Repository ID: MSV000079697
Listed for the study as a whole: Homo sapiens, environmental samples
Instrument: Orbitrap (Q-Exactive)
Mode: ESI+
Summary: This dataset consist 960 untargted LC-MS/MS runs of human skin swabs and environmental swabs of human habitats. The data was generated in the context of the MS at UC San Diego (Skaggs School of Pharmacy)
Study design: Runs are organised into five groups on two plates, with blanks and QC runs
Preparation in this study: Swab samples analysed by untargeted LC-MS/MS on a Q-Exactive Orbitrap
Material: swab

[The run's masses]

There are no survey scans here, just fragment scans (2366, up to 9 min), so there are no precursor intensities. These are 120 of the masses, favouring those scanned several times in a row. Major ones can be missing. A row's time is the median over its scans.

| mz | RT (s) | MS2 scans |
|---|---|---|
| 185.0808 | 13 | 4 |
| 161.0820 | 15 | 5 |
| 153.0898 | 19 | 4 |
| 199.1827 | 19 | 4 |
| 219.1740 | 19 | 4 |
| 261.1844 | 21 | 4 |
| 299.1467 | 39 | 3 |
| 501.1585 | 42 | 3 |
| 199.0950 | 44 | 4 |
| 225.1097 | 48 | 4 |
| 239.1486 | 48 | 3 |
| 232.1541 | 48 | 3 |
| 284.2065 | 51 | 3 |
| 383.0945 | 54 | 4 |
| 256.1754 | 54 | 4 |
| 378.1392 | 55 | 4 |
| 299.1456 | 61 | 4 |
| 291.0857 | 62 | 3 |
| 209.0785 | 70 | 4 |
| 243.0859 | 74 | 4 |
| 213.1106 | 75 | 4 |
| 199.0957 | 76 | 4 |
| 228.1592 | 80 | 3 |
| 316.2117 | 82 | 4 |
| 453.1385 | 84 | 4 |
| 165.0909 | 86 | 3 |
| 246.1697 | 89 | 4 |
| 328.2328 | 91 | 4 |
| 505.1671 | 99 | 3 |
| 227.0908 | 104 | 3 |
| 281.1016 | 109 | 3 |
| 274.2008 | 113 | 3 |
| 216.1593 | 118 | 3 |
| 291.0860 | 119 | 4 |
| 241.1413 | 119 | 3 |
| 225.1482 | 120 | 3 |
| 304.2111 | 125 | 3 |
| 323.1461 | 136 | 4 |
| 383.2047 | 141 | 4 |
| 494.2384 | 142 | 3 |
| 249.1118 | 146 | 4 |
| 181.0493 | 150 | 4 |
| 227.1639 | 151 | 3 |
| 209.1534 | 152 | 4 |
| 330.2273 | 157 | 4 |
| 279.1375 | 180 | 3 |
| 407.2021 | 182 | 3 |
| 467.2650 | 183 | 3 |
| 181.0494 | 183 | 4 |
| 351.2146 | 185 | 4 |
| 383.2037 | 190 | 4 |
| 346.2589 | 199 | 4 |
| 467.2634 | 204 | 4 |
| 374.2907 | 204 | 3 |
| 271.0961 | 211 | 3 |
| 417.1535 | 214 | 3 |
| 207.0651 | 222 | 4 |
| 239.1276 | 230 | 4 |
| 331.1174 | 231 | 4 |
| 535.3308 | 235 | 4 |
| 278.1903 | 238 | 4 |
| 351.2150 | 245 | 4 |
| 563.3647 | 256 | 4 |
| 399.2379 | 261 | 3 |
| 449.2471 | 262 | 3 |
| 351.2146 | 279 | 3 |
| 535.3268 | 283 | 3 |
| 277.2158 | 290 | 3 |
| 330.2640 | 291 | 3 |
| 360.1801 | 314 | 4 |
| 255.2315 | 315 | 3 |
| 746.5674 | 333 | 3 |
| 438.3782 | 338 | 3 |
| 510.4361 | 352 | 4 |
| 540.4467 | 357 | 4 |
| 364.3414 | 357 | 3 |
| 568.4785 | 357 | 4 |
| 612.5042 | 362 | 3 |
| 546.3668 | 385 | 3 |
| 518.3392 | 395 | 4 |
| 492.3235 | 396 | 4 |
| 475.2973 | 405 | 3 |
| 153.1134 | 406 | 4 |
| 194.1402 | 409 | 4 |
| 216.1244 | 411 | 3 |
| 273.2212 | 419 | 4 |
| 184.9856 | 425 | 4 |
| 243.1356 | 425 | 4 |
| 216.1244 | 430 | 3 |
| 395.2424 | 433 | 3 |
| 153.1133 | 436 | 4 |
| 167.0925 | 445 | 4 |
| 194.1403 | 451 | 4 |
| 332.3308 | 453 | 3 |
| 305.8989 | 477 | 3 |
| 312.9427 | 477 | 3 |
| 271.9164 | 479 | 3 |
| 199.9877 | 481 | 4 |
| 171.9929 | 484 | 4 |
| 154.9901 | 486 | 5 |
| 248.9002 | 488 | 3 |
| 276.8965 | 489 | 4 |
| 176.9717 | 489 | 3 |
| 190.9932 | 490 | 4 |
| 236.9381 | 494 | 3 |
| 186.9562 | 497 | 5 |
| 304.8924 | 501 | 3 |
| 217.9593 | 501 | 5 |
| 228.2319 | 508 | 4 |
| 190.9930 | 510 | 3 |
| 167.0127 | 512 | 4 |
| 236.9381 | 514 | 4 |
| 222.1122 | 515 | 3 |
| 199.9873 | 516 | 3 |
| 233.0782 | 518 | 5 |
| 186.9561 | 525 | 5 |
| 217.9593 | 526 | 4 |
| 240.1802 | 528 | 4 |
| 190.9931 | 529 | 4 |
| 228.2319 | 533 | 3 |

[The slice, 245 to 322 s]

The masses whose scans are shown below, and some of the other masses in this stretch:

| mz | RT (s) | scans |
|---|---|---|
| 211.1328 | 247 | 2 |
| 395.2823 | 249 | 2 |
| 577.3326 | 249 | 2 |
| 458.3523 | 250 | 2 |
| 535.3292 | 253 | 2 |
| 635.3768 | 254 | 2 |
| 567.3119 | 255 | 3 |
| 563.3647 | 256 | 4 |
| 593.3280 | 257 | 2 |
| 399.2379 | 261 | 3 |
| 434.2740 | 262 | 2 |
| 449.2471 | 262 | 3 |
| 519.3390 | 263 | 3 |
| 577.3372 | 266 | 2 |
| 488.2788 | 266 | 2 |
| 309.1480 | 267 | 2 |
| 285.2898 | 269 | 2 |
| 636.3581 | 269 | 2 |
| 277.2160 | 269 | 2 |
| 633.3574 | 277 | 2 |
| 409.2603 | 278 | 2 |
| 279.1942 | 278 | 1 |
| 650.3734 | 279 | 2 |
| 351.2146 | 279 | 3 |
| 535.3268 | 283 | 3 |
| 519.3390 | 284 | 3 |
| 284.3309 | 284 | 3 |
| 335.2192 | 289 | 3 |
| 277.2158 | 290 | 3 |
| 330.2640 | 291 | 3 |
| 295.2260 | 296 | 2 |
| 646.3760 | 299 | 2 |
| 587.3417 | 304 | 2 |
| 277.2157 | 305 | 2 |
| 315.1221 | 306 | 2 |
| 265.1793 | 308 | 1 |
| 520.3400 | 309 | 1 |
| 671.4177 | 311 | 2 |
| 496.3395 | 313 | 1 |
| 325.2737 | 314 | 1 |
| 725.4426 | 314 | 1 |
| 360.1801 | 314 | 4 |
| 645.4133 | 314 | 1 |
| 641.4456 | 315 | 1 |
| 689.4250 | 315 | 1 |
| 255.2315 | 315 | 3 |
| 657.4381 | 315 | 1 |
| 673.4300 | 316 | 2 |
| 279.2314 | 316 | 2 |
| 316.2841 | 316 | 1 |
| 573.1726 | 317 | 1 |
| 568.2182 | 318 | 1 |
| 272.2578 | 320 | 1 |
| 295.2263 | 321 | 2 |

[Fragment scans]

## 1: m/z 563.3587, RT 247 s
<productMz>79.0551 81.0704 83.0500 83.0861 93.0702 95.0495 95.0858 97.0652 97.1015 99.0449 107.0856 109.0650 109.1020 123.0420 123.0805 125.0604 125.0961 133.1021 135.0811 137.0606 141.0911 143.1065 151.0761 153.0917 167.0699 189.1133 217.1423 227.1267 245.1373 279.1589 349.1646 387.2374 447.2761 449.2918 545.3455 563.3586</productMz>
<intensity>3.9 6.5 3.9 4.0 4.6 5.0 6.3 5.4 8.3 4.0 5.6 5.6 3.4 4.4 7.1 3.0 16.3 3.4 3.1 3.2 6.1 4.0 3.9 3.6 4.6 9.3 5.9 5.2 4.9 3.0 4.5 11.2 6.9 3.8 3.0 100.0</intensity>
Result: Low-mass fragments fit 153.0917 C9H13O2+, 151.0761 C9H11O2+, 143.1065 C8H15O2+, 141.0911 C8H13O2+, 135.0811 C9H11O+, 125.0604 C7H9O2+, 109.0650 C7H9O+, 107.0856 C8H11+, 97.1015 C7H13+, 97.0652 C6H9O+, 95.0858 C7H11+, 95.0495 C6H7O+, 93.0702 C7H9+, 83.0861 C6H11+, 81.0704 C6H9+.

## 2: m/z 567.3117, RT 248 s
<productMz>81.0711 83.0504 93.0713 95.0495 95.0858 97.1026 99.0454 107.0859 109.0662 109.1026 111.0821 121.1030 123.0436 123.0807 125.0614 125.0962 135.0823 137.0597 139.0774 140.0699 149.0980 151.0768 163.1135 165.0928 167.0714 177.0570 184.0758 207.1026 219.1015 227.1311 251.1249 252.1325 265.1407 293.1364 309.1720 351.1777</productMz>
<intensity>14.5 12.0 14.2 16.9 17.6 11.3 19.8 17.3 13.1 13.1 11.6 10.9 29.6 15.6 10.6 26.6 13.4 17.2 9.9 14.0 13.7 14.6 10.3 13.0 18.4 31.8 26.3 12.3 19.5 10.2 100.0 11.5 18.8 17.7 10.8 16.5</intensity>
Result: Best ion formula, uncertain: C28H48NaO10+. This spectrum alone may not be enough to confirm it.
Peak formulas, by exact mass:
  m/z 351.1777 C17H28NaO6+
  m/z 293.1364 C14H22NaO5+
  m/z 265.1407 C13H22NaO4+
  m/z 251.1249 C12H20NaO4+
  m/z 219.1015 C13H15O3+
  m/z 207.1026 C12H15O3+
  m/z 137.0597 C8H9O2+
  m/z 123.0436 C7H7O2+
  m/z 107.0859 C8H11+
  m/z 95.0858 C7H11+
  m/z 95.0495 C6H7O+

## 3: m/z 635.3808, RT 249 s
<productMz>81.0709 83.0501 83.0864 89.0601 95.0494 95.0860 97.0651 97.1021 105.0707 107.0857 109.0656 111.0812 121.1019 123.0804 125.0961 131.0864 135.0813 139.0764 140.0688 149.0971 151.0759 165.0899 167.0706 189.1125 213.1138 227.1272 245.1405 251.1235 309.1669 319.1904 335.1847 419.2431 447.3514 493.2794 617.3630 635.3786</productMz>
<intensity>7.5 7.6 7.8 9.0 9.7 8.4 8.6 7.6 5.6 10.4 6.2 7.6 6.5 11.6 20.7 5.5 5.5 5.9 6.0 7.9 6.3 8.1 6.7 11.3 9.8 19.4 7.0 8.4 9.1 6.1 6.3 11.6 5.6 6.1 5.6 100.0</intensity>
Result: Low-mass fragments fit 151.0759 C9H11O2+, 121.1019 C9H13+, 111.0812 C7H11O+, 107.0857 C8H11+, 97.0651 C6H9O+, 95.0860 C7H11+, 95.0494 C6H7O+, 89.0601 C4H9O2+. Commonly read as 89.0601 (polyethylene glycol unit), though other structures fit.

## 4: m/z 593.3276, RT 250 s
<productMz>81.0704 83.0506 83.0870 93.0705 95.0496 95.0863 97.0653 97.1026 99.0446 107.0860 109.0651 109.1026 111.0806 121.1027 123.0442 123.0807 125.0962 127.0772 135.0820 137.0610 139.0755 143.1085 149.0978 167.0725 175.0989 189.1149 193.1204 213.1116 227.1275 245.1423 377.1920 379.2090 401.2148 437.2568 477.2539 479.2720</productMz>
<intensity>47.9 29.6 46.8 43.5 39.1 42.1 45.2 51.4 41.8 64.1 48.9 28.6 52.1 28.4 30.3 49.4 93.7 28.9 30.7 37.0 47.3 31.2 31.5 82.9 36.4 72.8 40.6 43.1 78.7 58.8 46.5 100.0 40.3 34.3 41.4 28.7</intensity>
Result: Low-mass fragments fit 123.0442 C7H7O2+, 111.0806 C7H11O+, 109.0651 C7H9O+, 107.0860 C8H11+, 99.0446 C5H7O2+, 97.0653 C6H9O+, 95.0496 C6H7O+, 93.0705 C7H9+, 81.0704 C6H9+. Tentative formulas, best first: C27H49N2O12+ 0.10.

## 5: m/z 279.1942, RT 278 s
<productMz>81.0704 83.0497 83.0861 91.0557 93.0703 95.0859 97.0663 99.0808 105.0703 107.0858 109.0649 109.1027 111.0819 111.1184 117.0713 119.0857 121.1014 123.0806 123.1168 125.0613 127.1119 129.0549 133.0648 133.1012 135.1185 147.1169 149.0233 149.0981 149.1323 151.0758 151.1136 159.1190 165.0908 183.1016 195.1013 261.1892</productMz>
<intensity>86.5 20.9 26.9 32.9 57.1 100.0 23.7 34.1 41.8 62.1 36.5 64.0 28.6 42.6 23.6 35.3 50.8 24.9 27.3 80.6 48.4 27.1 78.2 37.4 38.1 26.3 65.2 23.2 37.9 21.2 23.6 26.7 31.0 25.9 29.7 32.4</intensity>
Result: Low-mass fragments fit 151.0758 C9H11O2+, 149.1323 C11H17+, 147.1169 C11H15+, 133.1012 C10H13+, 129.0549 C6H9O3+, 127.1119 C8H15O+, 123.1168 C9H15+, 121.1014 C9H13+, 119.0857 C9H11+, 109.0649 C7H9O+, 107.0858 C8H11+, 105.0703 C8H9+, 99.0808 C6H11O+, 95.0859 C7H11+, 93.0703 C7H9+, 83.0861 C6H11+, 83.0497 C5H7O+, 81.0704 C6H9+.

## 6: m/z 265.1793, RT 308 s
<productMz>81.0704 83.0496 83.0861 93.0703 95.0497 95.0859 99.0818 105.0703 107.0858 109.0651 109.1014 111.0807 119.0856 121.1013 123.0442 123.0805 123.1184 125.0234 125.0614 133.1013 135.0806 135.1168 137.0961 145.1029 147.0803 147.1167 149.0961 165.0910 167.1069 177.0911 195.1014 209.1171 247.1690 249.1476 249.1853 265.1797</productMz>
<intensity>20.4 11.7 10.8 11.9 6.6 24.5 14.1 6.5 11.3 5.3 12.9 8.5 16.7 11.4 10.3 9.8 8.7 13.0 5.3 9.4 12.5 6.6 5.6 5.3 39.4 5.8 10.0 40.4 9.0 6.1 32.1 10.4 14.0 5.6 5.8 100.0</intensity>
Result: The ion is C16H25O3+.
Peak formulas, by exact mass:
  m/z 265.1797 C16H25O3+ (precursor)
  m/z 249.1476 C15H21O3+ (loss of CH4)
  m/z 247.1690 C16H23O2+ (loss of H2O)
  m/z 209.1171 C12H17O3+ (loss of C4H8)
  m/z 195.1014 C11H15O3+ (loss of C5H10)
  m/z 177.0911 C11H13O2+ (loss of C5H12O)
  m/z 167.1069 C10H15O2+ (loss of C6H10O)
  m/z 165.0910 C10H13O2+
  m/z 149.0961 C10H13O+
  m/z 147.1167 C11H15+
  m/z 147.0803 C10H11O+
  m/z 137.0961 C9H13O+
  m/z 135.1168 C10H15+
  m/z 135.0806 C9H11O+
  m/z 133.1013 C10H13+
  m/z 125.0234 C6H5O3+
  m/z 123.0442 C7H7O2+
  m/z 121.1013 C9H13+
  m/z 119.0856 C9H11+
  m/z 111.0807 C7H11O+
  m/z 109.1014 C8H13+
  m/z 109.0651 C7H9O+
  m/z 107.0858 C8H11+
  m/z 105.0703 C8H9+
  m/z 95.0859 C7H11+
  m/z 95.0497 C6H7O+
  m/z 93.0703 C7H9+
  m/z 83.0861 C6H11+
  m/z 83.0496 C5H7O+
  m/z 81.0704 C6H9+

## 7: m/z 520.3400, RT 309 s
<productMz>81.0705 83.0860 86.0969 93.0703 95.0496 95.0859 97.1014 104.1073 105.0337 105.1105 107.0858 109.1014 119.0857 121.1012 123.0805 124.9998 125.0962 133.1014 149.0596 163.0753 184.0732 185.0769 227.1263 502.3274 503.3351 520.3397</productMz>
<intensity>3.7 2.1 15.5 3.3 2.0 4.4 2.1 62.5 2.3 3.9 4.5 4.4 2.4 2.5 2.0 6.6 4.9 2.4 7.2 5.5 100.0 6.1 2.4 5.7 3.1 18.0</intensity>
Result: lysophosphatidylcholine; LPC 18:2; C26H50NO7P; [M+H]+.
Peak formulas, by exact mass:
  m/z 520.3397 C26H51NO7P+ (precursor)
  m/z 502.3274 C26H49NO6P+ (loss of H2O)
  m/z 184.0732 C5H15NO4P+
  m/z 163.0753 C10H11O2+
  m/z 149.0596 C9H9O2+
  m/z 124.9998 C2H6O4P+
  m/z 109.1014 C8H13+
  m/z 107.0858 C8H11+
  m/z 104.1073 C5H14NO+
  m/z 95.0859 C7H11+
  m/z 86.0969 C5H12N+

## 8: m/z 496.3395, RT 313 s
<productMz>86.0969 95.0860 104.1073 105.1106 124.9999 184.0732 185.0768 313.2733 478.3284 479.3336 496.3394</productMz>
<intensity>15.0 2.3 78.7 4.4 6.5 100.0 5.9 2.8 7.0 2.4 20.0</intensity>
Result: [M+H]+ of LPC 16:0, C24H50NO7P (rule-based lipid annotation). Branching and the place of the chain on the backbone are not determined.
Peak formulas, by exact mass:
  m/z 496.3394 C24H51NO7P+ (precursor)
  m/z 478.3284 C24H49NO6P+ (loss of H2O)
  m/z 184.0732 C5H15NO4P+
  m/z 124.9999 C2H6O4P+
  m/z 104.1073 C5H14NO+
  m/z 86.0969 C5H12N+

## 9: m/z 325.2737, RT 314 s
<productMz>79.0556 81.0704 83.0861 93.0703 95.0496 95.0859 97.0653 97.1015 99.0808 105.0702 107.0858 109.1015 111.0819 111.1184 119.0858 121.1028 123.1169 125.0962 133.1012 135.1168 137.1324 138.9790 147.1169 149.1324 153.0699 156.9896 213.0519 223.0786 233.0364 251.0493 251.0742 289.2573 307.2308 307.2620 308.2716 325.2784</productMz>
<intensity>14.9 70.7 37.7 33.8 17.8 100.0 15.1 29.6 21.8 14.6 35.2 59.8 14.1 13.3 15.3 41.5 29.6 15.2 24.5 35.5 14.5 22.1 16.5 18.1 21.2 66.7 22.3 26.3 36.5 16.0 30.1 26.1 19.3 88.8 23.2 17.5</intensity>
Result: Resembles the [M+H]+ spectrum of FA 20:2 (m/z 309.2788); the precursor differs by +O. Formula C20H36O3, [M+H]+. The formula is firmer than the structure.
Peak formulas, by exact mass:
  m/z 307.2620 C20H35O2+ (loss of H2O)
  m/z 149.1324 C11H17+
  m/z 147.1169 C11H15+
  m/z 137.1324 C10H17+
  m/z 135.1168 C10H15+
  m/z 133.1012 C10H13+
  m/z 123.1169 C9H15+
  m/z 119.0858 C9H11+
  m/z 109.1015 C8H13+
  m/z 107.0858 C8H11+
  m/z 105.0702 C8H9+
  m/z 99.0808 C6H11O+
  m/z 97.1015 C7H13+
  m/z 97.0653 C6H9O+
  m/z 95.0859 C7H11+
  m/z 95.0496 C6H7O+
  m/z 93.0703 C7H9+
  m/z 83.0861 C6H11+
  m/z 81.0704 C6H9+

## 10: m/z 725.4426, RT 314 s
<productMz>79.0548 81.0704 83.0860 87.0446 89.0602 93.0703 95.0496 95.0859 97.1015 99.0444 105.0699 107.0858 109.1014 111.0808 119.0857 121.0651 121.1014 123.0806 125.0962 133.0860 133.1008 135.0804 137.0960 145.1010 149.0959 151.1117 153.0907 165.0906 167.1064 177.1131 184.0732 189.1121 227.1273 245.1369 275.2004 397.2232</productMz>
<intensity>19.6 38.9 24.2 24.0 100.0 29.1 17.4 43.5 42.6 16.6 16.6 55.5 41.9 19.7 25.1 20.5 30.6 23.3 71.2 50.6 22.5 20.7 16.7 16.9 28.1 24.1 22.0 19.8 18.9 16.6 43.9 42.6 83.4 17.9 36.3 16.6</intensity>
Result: Low-mass fragments fit 151.1117 C10H15O+, 149.0959 C10H13O+, 145.1010 C11H13+, 137.0960 C9H13O+, 135.0804 C9H11O+, 133.1008 C10H13+, 133.0860 C6H13O3+, 121.1014 C9H13+, 121.0651 C8H9O+, 119.0857 C9H11+, 111.0808 C7H11O+, 109.1014 C8H13+, 107.0858 C8H11+, 105.0699 C8H9+, 99.0444 C5H7O2+, 97.1015 C7H13+, 95.0859 C7H11+, 95.0496 C6H7O+, 93.0703 C7H9+, 89.0602 C4H9O2+, 87.0446 C4H7O2+, 83.0860 C6H11+, 81.0704 C6H9+, 79.0548 C6H7+. Commonly read as 133.0860 (polyethylene glycol unit), 89.0602 (polyethylene glycol unit), though other structures fit.

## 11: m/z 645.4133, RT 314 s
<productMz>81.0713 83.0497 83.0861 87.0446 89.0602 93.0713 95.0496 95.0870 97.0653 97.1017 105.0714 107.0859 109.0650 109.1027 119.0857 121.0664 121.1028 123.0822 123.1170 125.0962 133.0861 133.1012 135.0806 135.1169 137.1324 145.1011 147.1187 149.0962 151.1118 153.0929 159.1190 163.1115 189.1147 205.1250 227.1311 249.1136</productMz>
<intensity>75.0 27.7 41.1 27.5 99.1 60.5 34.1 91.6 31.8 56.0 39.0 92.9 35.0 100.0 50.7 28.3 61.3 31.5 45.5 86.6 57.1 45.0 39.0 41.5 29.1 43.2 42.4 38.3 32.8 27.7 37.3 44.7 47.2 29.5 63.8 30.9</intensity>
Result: Best ion formula, uncertain: C39H58NaO6+. Another ion of the same compound would help confirm this.
Peak formulas, by exact mass:
  m/z 163.1115 C11H15O+
  m/z 151.1118 C10H15O+
  m/z 149.0962 C10H13O+
  m/z 145.1011 C11H13+
  m/z 137.1324 C10H17+
  m/z 135.1169 C10H15+
  m/z 135.0806 C9H11O+
  m/z 133.1012 C10H13+
  m/z 123.1170 C9H15+
  m/z 119.0857 C9H11+
  m/z 109.0650 C7H9O+
  m/z 107.0859 C8H11+
  m/z 97.1017 C7H13+
  m/z 97.0653 C6H9O+
  m/z 95.0496 C6H7O+
  m/z 87.0446 C4H7O2+
  m/z 83.0861 C6H11+
  m/z 83.0497 C5H7O+

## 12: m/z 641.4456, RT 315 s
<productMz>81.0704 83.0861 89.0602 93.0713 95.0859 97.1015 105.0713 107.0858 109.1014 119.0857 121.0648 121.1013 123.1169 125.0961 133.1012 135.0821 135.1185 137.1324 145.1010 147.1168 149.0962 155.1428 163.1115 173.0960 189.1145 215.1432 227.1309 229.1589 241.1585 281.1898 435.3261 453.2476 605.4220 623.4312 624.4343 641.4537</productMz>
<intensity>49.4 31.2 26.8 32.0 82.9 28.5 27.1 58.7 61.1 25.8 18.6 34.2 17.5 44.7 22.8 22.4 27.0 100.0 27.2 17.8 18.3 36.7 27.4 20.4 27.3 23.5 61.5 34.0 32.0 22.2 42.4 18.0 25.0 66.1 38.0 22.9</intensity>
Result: Tentatively CCCCCCCCCCCC(=O)OCCOCCOCCOCCOCCOCCOCCOCCOCCOCCO or a related isomer (C32H64O12, [M+H]+). This scan alone may not settle the call.
Peak formulas, by exact mass:
  m/z 641.4537 C32H65O12+ (precursor)
  m/z 281.1898 C20H25O+
  m/z 241.1585 C17H21O+
  m/z 229.1589 C16H21O+
  m/z 215.1432 C15H19O+
  m/z 173.0960 C12H13O+
  m/z 163.1115 C11H15O+
  m/z 155.1428 C10H19O+
  m/z 149.0962 C10H13O+
  m/z 147.1168 C11H15+
  m/z 145.1010 C11H13+
  m/z 137.1324 C10H17+
  m/z 133.1012 C10H13+
  m/z 123.1169 C9H15+
  m/z 121.1013 C9H13+
  m/z 121.0648 C8H9O+
  m/z 119.0857 C9H11+
  m/z 109.1014 C8H13+
  m/z 107.0858 C8H11+
  m/z 97.1015 C7H13+
  m/z 95.0859 C7H11+
  m/z 89.0602 C4H9O2+
  m/z 83.0861 C6H11+
  m/z 81.0704 C6H9+

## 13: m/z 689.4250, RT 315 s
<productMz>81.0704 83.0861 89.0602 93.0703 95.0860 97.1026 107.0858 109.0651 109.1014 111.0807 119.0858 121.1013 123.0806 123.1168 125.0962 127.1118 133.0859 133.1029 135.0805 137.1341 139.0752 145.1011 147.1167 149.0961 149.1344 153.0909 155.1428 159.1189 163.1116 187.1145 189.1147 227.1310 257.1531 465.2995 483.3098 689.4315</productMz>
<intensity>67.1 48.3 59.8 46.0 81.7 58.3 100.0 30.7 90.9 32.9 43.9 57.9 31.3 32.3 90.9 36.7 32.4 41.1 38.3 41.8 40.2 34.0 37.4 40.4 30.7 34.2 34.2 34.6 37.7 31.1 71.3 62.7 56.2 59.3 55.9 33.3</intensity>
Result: Low-mass fragments fit 149.0961 C10H13O+, 147.1167 C11H15+, 145.1011 C11H13+, 135.0805 C9H11O+, 133.0859 C6H13O3+, 127.1118 C8H15O+, 123.1168 C9H15+, 121.1013 C9H13+, 119.0858 C9H11+, 111.0807 C7H11O+, 109.1014 C8H13+, 109.0651 C7H9O+, 107.0858 C8H11+, 95.0860 C7H11+, 93.0703 C7H9+, 89.0602 C4H9O2+, 83.0861 C6H11+, 81.0704 C6H9+. Commonly read as 133.0859 (polyethylene glycol unit), 89.0602 (polyethylene glycol unit), though other structures fit.

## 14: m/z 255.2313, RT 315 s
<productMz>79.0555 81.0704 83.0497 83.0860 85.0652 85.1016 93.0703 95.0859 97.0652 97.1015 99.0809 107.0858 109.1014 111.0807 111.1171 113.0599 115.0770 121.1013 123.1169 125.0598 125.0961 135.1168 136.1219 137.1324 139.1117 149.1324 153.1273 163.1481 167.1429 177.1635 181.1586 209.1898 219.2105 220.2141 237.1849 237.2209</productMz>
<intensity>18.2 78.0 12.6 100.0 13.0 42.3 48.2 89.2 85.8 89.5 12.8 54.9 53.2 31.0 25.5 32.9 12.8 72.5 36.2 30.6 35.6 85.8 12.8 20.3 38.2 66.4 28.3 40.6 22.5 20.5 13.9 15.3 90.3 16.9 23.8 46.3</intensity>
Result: The ion is C16H31O2+.
Peak formulas, by exact mass:
  m/z 237.2209 C16H29O+ (loss of H2O)
  m/z 219.2105 C16H27+ (loss of 2 H2O)
  m/z 209.1898 C14H25O+ (loss of C2H6O)
  m/z 181.1586 C12H21O+ (loss of C4H10O)
  m/z 177.1635 C13H21+
  m/z 167.1429 C11H19O+ (loss of C5H12O)
  m/z 153.1273 C10H17O+
  m/z 139.1117 C9H15O+
  m/z 137.1324 C10H17+
  m/z 135.1168 C10H15+
  m/z 123.1169 C9H15+
  m/z 121.1013 C9H13+
  m/z 113.0599 C6H9O2+
  m/z 111.1171 C8H15+
  m/z 111.0807 C7H11O+
  m/z 109.1014 C8H13+
  m/z 107.0858 C8H11+
  m/z 99.0809 C6H11O+
  m/z 97.1015 C7H13+
  m/z 97.0652 C6H9O+
  m/z 95.0859 C7H11+
  m/z 93.0703 C7H9+
  m/z 85.1016 C6H13+
  m/z 85.0652 C5H9O+
  m/z 83.0860 C6H11+
  m/z 83.0497 C5H7O+
  m/z 81.0704 C6H9+

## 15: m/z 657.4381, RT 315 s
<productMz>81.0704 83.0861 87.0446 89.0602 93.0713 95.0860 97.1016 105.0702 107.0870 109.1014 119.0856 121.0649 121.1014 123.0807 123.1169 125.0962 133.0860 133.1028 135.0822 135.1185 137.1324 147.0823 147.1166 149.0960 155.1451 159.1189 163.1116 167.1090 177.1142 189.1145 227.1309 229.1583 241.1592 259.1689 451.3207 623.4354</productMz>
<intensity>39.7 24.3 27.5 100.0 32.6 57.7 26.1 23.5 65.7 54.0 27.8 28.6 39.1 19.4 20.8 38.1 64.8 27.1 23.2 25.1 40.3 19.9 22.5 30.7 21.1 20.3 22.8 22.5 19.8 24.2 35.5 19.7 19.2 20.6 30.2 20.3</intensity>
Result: Best ion formula, uncertain: C32H65O13+. This scan alone may not settle the call.
Chance of each structure for C32H64O13 [M+H]+:
  CCCCCCCCCC(=O)OCCOCCOCCOCCOCCOCCOCCOCCOCCOCCOCCO (0.38)
  other (0.62)
Peak formulas, by exact mass:
  m/z 259.1689 C17H23O2+
  m/z 241.1592 C17H21O+
  m/z 229.1583 C16H21O+
  m/z 163.1116 C11H15O+
  m/z 149.0960 C10H13O+
  m/z 147.1166 C11H15+
  m/z 137.1324 C10H17+
  m/z 133.0860 C6H13O3+
  m/z 123.1169 C9H15+
  m/z 121.1014 C9H13+
  m/z 121.0649 C8H9O+
  m/z 119.0856 C9H11+
  m/z 109.1014 C8H13+
  m/z 105.0702 C8H9+
  m/z 97.1016 C7H13+
  m/z 95.0860 C7H11+
  m/z 89.0602 C4H9O2+
  m/z 87.0446 C4H7O2+
  m/z 83.0861 C6H11+
  m/z 81.0704 C6H9+

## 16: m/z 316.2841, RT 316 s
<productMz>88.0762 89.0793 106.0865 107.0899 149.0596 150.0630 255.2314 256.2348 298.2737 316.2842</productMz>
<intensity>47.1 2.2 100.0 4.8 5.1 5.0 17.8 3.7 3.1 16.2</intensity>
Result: Tentatively N,N-bis(2-hydroxyethyl)tetradecanamide, CCCCCCCCCCCCCC(=O)N(CCO)CCO or a related isomer (C18H37NO3, [M+H]+). Class: Fatty Acyls.
Peak formulas, by exact mass:
  m/z 316.2842 C18H38NO3+ (precursor)
  m/z 255.2314 C16H31O2+ (loss of C2H7NO)
  m/z 106.0865 C4H12NO2+
  m/z 88.0762 C4H10NO+

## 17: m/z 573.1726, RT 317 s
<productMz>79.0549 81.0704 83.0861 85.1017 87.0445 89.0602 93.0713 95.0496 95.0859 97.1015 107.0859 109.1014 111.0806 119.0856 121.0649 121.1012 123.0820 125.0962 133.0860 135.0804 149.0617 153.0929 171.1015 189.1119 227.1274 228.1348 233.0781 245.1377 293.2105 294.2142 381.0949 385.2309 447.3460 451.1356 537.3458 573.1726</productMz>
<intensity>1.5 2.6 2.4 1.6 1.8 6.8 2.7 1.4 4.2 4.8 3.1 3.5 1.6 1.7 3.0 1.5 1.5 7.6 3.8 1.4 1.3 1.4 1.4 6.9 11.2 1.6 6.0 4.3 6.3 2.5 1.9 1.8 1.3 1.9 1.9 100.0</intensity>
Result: C30H30NaO10+; most likely C30H30O10 as [M+Na]+. No structure assigned. Another ion of the same compound would help confirm this.
Peak formulas, by exact mass:
  m/z 573.1726 C30H30NaO10+ (precursor)
  m/z 451.1356 C23H24NaO8+
  m/z 381.0949 C19H18NaO7+
  m/z 245.1377 C12H21O5+
  m/z 233.0781 C11H14NaO4+
  m/z 227.1274 C12H19O4+
  m/z 189.1119 C9H17O4+
  m/z 171.1015 C9H15O3+
  m/z 135.0804 C9H11O+
  m/z 133.0860 C6H13O3+
  m/z 121.1012 C9H13+
  m/z 121.0649 C8H9O+
  m/z 119.0856 C9H11+
  m/z 111.0806 C7H11O+
  m/z 109.1014 C8H13+
  m/z 107.0859 C8H11+
  m/z 97.1015 C7H13+
  m/z 95.0859 C7H11+
  m/z 95.0496 C6H7O+
  m/z 89.0602 C4H9O2+
  m/z 87.0445 C4H7O2+
  m/z 85.1017 C6H13+
  m/z 83.0861 C6H11+
  m/z 81.0704 C6H9+
  m/z 79.0549 C6H7+

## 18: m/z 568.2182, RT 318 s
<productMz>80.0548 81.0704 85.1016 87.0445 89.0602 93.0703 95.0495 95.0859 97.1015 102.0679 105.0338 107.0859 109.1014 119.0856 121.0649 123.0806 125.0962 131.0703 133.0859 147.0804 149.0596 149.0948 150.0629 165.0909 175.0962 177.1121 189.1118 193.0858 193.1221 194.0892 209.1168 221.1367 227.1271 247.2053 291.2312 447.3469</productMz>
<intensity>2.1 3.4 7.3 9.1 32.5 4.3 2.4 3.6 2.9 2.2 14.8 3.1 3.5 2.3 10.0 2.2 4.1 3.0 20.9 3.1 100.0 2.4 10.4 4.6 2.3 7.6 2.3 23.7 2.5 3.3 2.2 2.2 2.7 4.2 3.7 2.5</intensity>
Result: Elutes with scan 17, and together they fit one molecule, C30H30O10, as [M+Na]+ there and [M+NH4]+ here. So this ion is probably C30H34NO10+.
Chance of each structure for C30H30O10 [M+NH4]+:
  O=C(OCCOCCOC(=O)c1ccccc1C(=O)OCCOCCOC(=O)c1ccccc1)c1ccccc1 (in silico) (0.18)
  other (0.82)
Peak formulas, by exact mass:
  m/z 247.2053 C17H27O+
  m/z 193.0858 C11H13O3+
  m/z 177.1121 C8H17O4+
  m/z 165.0909 C10H13O2+
  m/z 149.0596 C9H9O2+
  m/z 133.0859 C6H13O3+
  m/z 121.0649 C8H9O+
  m/z 105.0338 C7H5O+
  m/z 93.0703 C7H9+
  m/z 89.0602 C4H9O2+
  m/z 87.0445 C4H7O2+
  m/z 85.1016 C6H13+

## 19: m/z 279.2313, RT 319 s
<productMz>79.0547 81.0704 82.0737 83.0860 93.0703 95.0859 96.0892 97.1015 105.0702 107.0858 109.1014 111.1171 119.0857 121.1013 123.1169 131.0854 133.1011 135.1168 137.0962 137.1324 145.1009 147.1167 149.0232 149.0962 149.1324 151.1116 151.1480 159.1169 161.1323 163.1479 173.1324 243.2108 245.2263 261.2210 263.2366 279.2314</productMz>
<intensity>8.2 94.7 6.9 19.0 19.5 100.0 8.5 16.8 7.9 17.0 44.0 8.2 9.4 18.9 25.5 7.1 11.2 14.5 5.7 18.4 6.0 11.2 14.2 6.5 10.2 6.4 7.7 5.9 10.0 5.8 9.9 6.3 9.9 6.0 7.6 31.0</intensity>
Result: Probably FA 18:3, C18H30O2, as [M+H]+.
Peak formulas, by exact mass:
  m/z 279.2314 C18H31O2+ (precursor)
  m/z 261.2210 C18H29O+ (loss of H2O)
  m/z 243.2108 C18H27+ (loss of 2 H2O)
  m/z 163.1479 C12H19+
  m/z 161.1323 C12H17+
  m/z 151.1480 C11H19+
  m/z 151.1116 C10H15O+
  m/z 149.1324 C11H17+
  m/z 149.0962 C10H13O+
  m/z 147.1167 C11H15+
  m/z 145.1009 C11H13+
  m/z 137.1324 C10H17+
  m/z 137.0962 C9H13O+
  m/z 135.1168 C10H15+
  m/z 133.1011 C10H13+
  m/z 131.0854 C10H11+
  m/z 123.1169 C9H15+
  m/z 121.1013 C9H13+
  m/z 119.0857 C9H11+
  m/z 111.1171 C8H15+
  m/z 109.1014 C8H13+
  m/z 107.0858 C8H11+
  m/z 105.0702 C8H9+
  m/z 97.1015 C7H13+
  m/z 95.0859 C7H11+
  m/z 93.0703 C7H9+
  m/z 83.0860 C6H11+
  m/z 81.0704 C6H9+
  m/z 79.0547 C6H7+

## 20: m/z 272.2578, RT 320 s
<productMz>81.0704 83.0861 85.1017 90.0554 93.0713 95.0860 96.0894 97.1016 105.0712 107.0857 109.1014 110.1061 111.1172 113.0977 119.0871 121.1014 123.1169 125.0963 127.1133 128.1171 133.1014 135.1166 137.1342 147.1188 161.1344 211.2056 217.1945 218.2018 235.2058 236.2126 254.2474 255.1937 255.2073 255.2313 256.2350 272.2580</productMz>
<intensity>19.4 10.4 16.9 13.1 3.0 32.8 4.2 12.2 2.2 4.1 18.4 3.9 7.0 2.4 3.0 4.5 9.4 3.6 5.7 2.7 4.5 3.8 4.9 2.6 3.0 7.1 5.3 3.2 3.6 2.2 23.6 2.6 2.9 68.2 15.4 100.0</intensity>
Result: Tentatively Myristoyl Ethanolamide, CCCCCCCCCCCCCC(=O)NCCO or a related isomer (C16H33NO2, [M+H]+). Class: Organonitrogen compounds.
Peak formulas, by exact mass:
  m/z 272.2580 C16H34NO2+ (precursor)
  m/z 255.2313 C16H31O2+ (loss of NH3)
  m/z 254.2474 C16H32NO+ (loss of H2O)
  m/z 211.2056 C14H27O+ (loss of C2H7NO)
  m/z 135.1166 C10H15+
  m/z 133.1014 C10H13+
  m/z 123.1169 C9H15+
  m/z 121.1014 C9H13+
  m/z 111.1172 C8H15+
  m/z 109.1014 C8H13+
  m/z 107.0857 C8H11+
  m/z 97.1016 C7H13+
  m/z 95.0860 C7H11+
  m/z 90.0554 C3H8NO2+
  m/z 85.1017 C6H13+
  m/z 83.0861 C6H11+
  m/z 81.0704 C6H9+

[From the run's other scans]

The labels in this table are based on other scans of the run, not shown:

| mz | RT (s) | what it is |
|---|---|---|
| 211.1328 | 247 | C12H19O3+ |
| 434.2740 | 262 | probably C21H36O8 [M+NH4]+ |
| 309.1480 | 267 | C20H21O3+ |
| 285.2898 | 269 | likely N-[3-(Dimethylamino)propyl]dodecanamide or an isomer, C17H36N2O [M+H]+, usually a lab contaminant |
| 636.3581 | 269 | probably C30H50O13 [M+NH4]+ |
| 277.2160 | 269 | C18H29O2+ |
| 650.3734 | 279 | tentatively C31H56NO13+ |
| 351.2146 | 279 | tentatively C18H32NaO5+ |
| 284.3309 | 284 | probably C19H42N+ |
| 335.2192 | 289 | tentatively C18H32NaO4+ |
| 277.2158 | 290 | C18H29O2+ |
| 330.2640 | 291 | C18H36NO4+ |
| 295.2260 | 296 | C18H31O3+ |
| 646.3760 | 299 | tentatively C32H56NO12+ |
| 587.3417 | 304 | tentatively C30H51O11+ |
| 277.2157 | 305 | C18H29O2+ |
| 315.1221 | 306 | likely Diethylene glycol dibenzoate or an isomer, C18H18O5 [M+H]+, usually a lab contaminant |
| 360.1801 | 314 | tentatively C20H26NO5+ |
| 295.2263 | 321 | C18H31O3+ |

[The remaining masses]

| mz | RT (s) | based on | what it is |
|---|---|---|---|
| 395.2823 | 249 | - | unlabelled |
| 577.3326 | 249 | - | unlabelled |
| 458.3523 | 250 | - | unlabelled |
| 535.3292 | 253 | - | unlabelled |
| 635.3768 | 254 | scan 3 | unlabelled |
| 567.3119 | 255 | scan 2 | tentatively C28H48NaO10+ |
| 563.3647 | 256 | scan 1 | unlabelled |
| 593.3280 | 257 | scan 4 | unlabelled |
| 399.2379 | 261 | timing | probably [M+H-H2O]+ of the molecule that gives 434.2740 (C21H36O8) |
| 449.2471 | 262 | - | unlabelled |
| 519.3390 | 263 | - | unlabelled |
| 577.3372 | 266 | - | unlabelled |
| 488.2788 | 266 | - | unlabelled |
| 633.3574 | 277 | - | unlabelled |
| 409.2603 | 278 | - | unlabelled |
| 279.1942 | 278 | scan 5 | unlabelled |
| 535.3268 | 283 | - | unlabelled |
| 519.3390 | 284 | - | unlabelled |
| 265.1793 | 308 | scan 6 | C16H25O3+ |
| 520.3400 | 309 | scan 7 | LPC 18:2, C26H50NO7P [M+H]+ |
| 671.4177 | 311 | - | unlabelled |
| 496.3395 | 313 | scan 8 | LPC 16:0, C24H50NO7P [M+H]+ |
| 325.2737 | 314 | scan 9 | probably C20H36O3 [M+H]+ |
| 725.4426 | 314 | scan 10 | unlabelled |
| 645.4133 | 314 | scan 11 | tentatively C39H58NaO6+ |
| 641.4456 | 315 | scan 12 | tentatively CCCCCCCCCCCC(=O)OCCOCCOCCOCCOCCOCCOCCOCCOCCOCCO or an isomer, C32H64O12 [M+H]+, usually a lab contaminant |
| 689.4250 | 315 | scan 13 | unlabelled |
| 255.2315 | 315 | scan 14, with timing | probably [M+H-NH3]+ of the molecule that gives 272.2578 (tentatively Myristoyl Ethanolamide or an isomer) |
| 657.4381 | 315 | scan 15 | tentatively C32H65O13+ |
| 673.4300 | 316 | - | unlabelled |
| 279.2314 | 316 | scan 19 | likely FA 18:3, C18H30O2 [M+H]+ |
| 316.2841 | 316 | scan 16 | tentatively N,N-bis(2-hydroxyethyl)tetradecanamide or an isomer, C18H37NO3 [M+H]+, usually a lab contaminant |
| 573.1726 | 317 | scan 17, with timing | probably [M+Na]+ of the molecule that gives 568.2182 (C30H30O10) |
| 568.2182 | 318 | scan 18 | probably C30H30O10 [M+NH4]+ |
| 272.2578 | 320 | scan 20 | tentatively Myristoyl Ethanolamide or an isomer, C16H33NO2 [M+H]+ |

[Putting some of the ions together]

- At 262 s, 2 masses probably come from one molecule, C21H36O8: 434.2740 [M+NH4]+ and 399.2379 [M+H-H2O]+.
- At 318 s, 2 masses probably come from one molecule, C30H30O10: 568.2182 [M+NH4]+ and 573.1726 [M+Na]+.
- At 320 s, 2 masses probably come from one molecule, tentatively Myristoyl Ethanolamide or an isomer (C16H33NO2): 272.2578 [M+H]+ and 255.2315 [M+H-NH3]+.